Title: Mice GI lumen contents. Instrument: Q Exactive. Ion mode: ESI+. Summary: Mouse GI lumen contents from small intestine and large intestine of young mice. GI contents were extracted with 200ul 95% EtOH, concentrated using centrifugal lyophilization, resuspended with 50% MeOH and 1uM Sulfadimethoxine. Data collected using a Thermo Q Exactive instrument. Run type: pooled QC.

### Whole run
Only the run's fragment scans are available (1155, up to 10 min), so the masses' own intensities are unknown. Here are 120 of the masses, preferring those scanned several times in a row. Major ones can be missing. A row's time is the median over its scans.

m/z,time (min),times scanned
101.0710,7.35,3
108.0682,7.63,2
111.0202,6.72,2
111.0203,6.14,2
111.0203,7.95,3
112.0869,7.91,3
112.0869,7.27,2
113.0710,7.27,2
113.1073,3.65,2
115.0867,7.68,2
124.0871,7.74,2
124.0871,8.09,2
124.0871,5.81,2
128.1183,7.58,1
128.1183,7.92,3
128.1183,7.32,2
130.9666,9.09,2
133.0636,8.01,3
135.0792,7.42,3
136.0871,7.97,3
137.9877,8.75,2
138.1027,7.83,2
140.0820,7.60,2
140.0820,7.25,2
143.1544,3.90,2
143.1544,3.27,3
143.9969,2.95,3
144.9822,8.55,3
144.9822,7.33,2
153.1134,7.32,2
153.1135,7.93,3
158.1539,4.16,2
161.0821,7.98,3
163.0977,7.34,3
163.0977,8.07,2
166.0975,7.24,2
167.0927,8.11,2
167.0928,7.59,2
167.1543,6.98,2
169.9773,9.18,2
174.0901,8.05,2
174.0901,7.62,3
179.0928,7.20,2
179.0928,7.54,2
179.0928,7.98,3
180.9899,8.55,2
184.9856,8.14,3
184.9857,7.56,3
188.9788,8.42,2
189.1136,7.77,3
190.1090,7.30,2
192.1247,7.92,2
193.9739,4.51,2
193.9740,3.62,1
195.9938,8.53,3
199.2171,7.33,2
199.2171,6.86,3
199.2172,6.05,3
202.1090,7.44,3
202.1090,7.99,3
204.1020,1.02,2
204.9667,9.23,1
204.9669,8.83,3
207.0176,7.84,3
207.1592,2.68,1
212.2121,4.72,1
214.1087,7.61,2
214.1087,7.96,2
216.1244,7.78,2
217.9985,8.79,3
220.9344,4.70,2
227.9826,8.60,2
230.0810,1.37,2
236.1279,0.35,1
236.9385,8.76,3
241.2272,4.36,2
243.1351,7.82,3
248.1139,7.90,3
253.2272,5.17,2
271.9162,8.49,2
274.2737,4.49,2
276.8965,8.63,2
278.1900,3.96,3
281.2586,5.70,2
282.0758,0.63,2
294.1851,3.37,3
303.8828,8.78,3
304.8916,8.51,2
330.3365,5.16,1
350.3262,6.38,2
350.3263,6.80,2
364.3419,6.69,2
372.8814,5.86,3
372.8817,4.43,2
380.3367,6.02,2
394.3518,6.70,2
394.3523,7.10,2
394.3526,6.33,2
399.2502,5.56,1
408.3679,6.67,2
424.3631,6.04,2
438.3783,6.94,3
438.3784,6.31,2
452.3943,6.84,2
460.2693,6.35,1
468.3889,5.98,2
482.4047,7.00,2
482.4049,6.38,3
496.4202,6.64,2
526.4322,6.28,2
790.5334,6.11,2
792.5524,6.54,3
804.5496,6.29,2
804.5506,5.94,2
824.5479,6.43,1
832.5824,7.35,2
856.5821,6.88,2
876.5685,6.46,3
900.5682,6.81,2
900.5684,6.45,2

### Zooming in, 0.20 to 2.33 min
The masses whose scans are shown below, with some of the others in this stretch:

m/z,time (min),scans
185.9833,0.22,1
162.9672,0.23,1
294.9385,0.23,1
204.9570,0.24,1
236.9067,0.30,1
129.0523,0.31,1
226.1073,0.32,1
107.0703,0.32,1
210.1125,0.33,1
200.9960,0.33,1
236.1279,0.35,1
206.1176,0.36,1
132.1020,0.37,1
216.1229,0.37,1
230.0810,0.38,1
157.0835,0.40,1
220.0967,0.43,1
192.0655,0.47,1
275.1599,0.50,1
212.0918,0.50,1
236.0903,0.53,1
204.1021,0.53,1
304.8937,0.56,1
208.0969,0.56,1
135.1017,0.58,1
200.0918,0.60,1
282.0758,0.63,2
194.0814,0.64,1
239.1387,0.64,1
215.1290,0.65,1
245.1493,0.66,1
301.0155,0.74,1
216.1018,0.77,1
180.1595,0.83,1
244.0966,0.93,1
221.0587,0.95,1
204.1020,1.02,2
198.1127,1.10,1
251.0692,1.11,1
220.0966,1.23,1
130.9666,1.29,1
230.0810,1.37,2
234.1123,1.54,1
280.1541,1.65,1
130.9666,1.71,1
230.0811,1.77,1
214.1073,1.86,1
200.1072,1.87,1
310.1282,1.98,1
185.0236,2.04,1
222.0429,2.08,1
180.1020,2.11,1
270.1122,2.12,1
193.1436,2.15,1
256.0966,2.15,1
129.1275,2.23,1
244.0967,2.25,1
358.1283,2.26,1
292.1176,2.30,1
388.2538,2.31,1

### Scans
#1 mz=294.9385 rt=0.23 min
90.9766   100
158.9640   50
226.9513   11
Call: Reads as salt cluster ion.

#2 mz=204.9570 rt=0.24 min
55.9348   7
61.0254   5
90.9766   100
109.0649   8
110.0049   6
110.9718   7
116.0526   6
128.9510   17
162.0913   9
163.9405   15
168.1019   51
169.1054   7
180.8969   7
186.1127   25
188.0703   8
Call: Reads as inorganic or metal-containing ion. A better scan would help confirm this.

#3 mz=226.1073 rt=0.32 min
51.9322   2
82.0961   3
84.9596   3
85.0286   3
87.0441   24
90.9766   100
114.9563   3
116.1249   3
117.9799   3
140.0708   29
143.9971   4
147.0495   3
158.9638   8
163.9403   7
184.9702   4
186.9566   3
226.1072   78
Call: Fragments with one fitting formula: 140.0708 C7H10NO2+, 87.0441 C4H7O2+.

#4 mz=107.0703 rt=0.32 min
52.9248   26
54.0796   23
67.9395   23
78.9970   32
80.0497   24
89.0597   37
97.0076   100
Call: Ion C4H11O3+, likely [M+H]+ of C4H10O3; structure open. Some main peaks are unassigned, so the spectrum may be mixed.

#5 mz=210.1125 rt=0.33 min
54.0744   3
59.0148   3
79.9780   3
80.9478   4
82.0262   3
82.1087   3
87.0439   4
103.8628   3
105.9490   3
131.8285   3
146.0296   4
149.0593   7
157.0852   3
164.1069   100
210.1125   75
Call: Ion C11H16NO3+, likely [M+H]+ of C11H15NO3; structure open.
Peak assignments: 87.0439 = C4H7O2+; 149.0593 = C9H9O2+ (loss of C2H7NO); 164.1069 = C10H14NO+ (loss of CH2O2); 210.1125 = C11H16NO3+ (precursor)

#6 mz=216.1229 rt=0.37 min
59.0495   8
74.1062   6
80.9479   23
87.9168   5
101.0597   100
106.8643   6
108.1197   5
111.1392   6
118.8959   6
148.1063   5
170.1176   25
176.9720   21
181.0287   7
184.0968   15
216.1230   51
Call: [M+H]+ of C10H17NO4; best candidate, uncertain: 1-(4-methoxy-4-oxobutyl)pyrrolidine-2-carboxylic acid, COC(=O)CCCN1CCCC1C(=O)O. Class: Carboxylic acids and derivatives.
Peak assignments: 59.0495 = C3H7O+; 101.0597 = C5H9O2+; 170.1176 = C9H16NO2+ (loss of CH2O2); 184.0968 = C9H14NO3+ (loss of CH4O); 216.1230 = C10H18NO4+ (precursor)
Possible structures for C10H17NO4 [M+H]+ (probability): 1-(4-methoxy-4-oxobutyl)pyrrolidine-2-carboxylic acid, COC(=O)CCCN1CCCC1C(=O)O, p=0.62; none of these, p=0.38

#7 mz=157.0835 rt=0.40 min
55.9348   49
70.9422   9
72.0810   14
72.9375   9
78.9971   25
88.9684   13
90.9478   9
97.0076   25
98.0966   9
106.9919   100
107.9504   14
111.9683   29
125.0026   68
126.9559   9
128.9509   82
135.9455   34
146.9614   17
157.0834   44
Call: Tentative composition C6H14NaO3+. Another ion of the same compound would help confirm this. Some main peaks are unassigned, so the spectrum may be mixed.

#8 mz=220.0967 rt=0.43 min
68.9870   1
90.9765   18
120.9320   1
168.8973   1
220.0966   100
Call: Tentative composition C12H14NO3+.

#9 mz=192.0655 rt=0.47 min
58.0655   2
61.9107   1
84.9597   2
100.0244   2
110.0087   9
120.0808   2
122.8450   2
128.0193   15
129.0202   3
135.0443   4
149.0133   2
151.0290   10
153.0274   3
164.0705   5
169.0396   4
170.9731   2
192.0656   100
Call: Losses from the precursor: CO to 164.0705. Fragments with one fitting formula: 120.0808 C8H10N+.

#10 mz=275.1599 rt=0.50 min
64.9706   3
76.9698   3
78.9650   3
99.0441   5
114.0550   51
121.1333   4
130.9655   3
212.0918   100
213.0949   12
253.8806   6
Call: Tentative formulas, best first: C12H23N2O5+, score 0.57. The first would be C12H22N2O5 as [M+H]+. Under C12H23N2O5+: fragment formulas: 212.0918 C10H14NO4+, 114.0550 C5H8NO2+, 99.0441 C5H7O2+.

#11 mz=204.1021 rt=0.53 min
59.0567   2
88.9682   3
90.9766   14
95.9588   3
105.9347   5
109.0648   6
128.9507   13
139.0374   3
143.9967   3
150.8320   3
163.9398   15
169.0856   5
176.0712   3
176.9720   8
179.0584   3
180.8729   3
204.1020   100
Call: Tentative composition C12H14NO2+. Another ion of the same compound would help confirm this.

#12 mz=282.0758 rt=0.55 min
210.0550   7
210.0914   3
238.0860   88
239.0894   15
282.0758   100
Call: Ion C16H12NO4+, likely [M+H]+ of C16H11NO4; structure open.
Peak assignments: 210.0550 = C13H8NO2+ (loss of C3H4O2); 238.0860 = C15H12NO2+ (loss of CO2); 282.0758 = C16H12NO4+ (precursor)

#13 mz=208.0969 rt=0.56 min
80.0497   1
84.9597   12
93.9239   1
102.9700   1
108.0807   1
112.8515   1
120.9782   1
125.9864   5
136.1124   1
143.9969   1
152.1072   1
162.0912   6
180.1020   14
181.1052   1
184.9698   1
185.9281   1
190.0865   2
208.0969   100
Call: Tentative composition C11H14NO3+. This spectrum alone may not be enough to confirm it.
Peak assignments: 80.0497 = C5H6N+; 108.0807 = C7H10N+; 136.1124 = C9H14N+ (loss of C2O3); 152.1072 = C9H14NO+ (loss of C2O2); 162.0912 = C10H12NO+ (loss of CH2O2); 180.1020 = C10H14NO2+ (loss of CO); 190.0865 = C11H12NO2+ (loss of H2O); 208.0969 = C11H14NO3+ (precursor)

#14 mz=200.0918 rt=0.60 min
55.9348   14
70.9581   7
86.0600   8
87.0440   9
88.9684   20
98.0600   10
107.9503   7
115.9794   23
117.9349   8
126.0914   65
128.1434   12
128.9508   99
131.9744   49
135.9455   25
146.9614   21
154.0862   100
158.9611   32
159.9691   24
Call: Ion formula C9H14NO4+; adduct and structure open. A better scan would help confirm this. Some main peaks are unassigned, so the spectrum may be mixed.

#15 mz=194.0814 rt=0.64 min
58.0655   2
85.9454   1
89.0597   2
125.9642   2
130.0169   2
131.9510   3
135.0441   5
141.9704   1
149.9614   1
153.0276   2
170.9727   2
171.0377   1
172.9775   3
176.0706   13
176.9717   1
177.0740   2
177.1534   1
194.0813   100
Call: Tentative composition C10H12NO3+.
Peak assignments: 58.0655 = C3H8N+; 89.0597 = C4H9O2+; 135.0441 = C8H7O2+ (loss of C2H5NO); 176.0706 = C10H10NO2+ (loss of H2O); 194.0813 = C10H12NO3+ (precursor)

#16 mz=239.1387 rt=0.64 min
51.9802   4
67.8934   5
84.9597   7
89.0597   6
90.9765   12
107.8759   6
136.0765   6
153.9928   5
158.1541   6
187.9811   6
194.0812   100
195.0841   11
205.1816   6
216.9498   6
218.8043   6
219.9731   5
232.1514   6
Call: Tentative composition C12H19N2O3+. This spectrum alone may not be enough to confirm it.
Peak assignments: 136.0765 = C8H10NO+; 194.0812 = C10H12NO3+ (loss of C2H7N)

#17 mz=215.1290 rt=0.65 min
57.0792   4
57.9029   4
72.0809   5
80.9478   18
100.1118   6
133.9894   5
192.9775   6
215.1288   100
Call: Reads as inorganic or metal-containing ion. A better scan would help confirm this.

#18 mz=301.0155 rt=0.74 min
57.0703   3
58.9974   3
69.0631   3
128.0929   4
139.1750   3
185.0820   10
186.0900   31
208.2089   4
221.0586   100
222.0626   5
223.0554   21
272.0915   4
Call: Losses from the precursor: SO3 to 221.0586. Tentative formulas, best first: C10H10ClN4O3S+, score 0.22.

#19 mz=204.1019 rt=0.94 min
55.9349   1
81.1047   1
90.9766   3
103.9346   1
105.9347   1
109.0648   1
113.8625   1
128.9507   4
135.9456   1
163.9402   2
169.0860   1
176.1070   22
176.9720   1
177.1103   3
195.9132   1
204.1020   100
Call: Tentative composition C12H14NO2+.
Peak assignments: 109.0648 = C7H9O+ (loss of C5H5NO); 176.1070 = C11H14NO+ (loss of CO); 204.1020 = C12H14NO2+ (precursor)

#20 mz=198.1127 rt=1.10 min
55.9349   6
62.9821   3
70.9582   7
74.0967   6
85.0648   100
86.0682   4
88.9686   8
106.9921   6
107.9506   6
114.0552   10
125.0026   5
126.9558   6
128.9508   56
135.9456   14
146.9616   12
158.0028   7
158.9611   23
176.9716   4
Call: Tentative composition C10H16NO3+. This spectrum alone may not be enough to confirm it. Some main peaks are unassigned, so the spectrum may be mixed.

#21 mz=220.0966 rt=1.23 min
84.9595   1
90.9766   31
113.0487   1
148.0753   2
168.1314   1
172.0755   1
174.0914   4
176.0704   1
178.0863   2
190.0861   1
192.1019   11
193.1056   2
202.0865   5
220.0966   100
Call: Tentative composition C12H14NO3+.

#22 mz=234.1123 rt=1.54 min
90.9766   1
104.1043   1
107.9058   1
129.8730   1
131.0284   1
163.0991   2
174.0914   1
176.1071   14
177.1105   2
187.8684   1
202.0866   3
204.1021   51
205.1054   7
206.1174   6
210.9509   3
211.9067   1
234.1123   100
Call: Ion C13H16NO3+, likely [M+H]+ of C13H15NO3; structure open.
Peak assignments: 176.1071 = C11H14NO+ (loss of C2H2O2); 202.0866 = C12H12NO2+ (loss of CH4O); 204.1021 = C12H14NO2+ (loss of CH2O); 206.1174 = C12H16NO2+ (loss of CO); 234.1123 = C13H16NO3+ (precursor)

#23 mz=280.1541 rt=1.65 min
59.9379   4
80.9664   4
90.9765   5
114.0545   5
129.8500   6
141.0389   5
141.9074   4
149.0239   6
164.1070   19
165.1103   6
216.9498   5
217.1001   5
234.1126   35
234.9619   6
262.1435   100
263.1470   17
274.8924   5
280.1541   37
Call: Losses from the precursor: H2O to 262.1435, C2H6O to 234.1126. Tentative formulas, best first: C15H22NO4+, score 0.91. The first would be C15H21NO4 as [M+H]+. Under C15H22NO4+: fragment formulas: 262.1435 C15H20NO3+, 234.1126 C13H16NO3+, 164.1070 C10H14NO+, 149.0239 C8H5O3+, 114.0545 C5H8NO2+.

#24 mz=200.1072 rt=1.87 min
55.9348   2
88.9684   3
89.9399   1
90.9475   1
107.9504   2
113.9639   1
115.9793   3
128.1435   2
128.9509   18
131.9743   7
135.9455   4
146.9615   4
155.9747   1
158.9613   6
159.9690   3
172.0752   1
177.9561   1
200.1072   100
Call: Reads as inorganic or metal-containing ion.

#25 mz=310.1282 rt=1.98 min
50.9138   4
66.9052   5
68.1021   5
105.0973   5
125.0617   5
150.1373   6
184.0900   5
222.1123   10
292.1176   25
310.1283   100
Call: Tentative composition C15H20NO6+.

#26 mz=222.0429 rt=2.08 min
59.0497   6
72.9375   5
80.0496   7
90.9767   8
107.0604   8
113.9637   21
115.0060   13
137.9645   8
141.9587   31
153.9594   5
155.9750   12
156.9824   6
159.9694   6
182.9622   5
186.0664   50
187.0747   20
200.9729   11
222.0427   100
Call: Tentative composition C10H9ClN3O+.

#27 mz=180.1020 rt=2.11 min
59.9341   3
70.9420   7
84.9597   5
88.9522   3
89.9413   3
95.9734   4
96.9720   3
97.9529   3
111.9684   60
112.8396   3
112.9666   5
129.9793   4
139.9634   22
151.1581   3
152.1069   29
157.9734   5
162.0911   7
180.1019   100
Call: Ion C10H14NO2+, likely [M+H]+ of C10H13NO2; structure open.

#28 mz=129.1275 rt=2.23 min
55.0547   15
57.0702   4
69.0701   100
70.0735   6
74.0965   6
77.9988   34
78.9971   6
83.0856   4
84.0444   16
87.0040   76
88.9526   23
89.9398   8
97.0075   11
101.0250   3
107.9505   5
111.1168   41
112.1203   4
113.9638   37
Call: Ion C8H17O+, likely [M+H]+ of C8H16O; structure open. Some main peaks are unassigned, so the spectrum may be mixed.

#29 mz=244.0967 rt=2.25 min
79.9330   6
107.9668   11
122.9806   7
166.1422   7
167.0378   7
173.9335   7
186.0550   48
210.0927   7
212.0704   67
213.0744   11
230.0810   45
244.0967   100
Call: Tentative composition C14H14NO3+. Another ion of the same compound would help confirm this.
Peak assignments: 186.0550 = C11H8NO2+ (loss of C3H6O); 212.0704 = C13H10NO2+ (loss of CH4O); 230.0810 = C13H12NO3+ (loss of CH2); 244.0967 = C14H14NO3+ (precursor)

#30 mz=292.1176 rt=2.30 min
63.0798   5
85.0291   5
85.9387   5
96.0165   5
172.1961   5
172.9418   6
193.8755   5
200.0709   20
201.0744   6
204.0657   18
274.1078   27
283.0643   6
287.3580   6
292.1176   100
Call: Ion C15H18NO5+, likely [M+H]+ of C15H17NO5; structure open.
Peak assignments: 85.0291 = C4H5O2+; 200.0709 = C12H10NO2+ (loss of C3H8O3); 204.0657 = C11H10NO3+ (loss of C4H8O2); 274.1078 = C15H16NO4+ (loss of H2O); 292.1176 = C15H18NO5+ (precursor)

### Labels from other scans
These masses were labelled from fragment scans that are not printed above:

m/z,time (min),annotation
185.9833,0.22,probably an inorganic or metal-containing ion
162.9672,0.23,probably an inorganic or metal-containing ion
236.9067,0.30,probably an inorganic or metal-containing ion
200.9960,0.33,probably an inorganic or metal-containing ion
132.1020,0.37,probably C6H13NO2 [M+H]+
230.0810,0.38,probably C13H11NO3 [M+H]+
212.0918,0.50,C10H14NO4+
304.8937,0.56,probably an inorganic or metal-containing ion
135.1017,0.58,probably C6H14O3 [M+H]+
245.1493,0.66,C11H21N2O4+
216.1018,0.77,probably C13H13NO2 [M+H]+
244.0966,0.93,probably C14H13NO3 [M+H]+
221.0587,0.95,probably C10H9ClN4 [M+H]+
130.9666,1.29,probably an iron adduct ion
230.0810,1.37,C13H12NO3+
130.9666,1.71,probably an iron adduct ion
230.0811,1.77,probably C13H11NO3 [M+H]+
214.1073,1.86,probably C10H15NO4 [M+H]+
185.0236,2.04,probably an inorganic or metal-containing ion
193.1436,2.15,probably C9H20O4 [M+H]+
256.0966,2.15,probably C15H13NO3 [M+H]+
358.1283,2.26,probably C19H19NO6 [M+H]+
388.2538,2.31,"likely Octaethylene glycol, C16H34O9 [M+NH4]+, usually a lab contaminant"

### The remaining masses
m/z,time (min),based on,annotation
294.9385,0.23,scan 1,probably a salt cluster ion
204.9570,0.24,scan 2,probably an inorganic or metal-containing ion
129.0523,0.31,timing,probably [M+Na]+ of the molecule that gives 107.0703 (C4H10O3)
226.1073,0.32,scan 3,unassigned
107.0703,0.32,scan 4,probably C4H10O3 [M+H]+ (the spectrum may be mixed)
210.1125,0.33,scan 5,probably C11H15NO3 [M+H]+
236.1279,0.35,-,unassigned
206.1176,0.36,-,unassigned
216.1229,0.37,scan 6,"tentatively 1-(4-methoxy-4-oxobutyl)pyrrolidine-2-carboxylic acid, C10H17NO4 [M+H]+"
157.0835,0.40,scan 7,tentatively C6H14NaO3+ (the spectrum may be mixed)
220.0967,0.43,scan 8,tentatively C12H14NO3+
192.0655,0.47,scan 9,unassigned
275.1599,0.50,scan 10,unassigned
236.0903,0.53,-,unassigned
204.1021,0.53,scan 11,tentatively C12H14NO2+
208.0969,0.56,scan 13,tentatively C11H14NO3+
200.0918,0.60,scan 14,probably C9H14NO4+ (the spectrum may be mixed)
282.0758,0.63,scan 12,probably C16H11NO4 [M+H]+
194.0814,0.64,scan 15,tentatively C10H12NO3+
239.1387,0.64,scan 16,tentatively C12H19N2O3+
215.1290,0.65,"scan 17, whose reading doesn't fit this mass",unassigned
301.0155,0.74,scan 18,unassigned
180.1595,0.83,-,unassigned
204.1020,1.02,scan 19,tentatively C12H14NO2+
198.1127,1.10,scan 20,tentatively C10H16NO3+ (the spectrum may be mixed)
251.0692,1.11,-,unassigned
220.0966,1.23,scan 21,tentatively C12H14NO3+
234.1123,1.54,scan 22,probably C13H15NO3 [M+H]+
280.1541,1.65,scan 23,unassigned
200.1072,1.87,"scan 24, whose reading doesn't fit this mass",unassigned
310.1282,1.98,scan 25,tentatively C15H20NO6+
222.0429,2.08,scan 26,tentatively C10H9ClN3O+
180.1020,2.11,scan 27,probably C10H13NO2 [M+H]+
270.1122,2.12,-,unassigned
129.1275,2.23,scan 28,probably C8H16O [M+H]+ (the spectrum may be mixed)
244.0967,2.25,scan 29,tentatively C14H14NO3+
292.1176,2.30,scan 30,probably C15H17NO5 [M+H]+

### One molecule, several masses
- At 0.32 min, 2 masses probably come from one molecule, C4H10O3: 107.0703 [M+H]+ and 129.0523 [M+Na]+.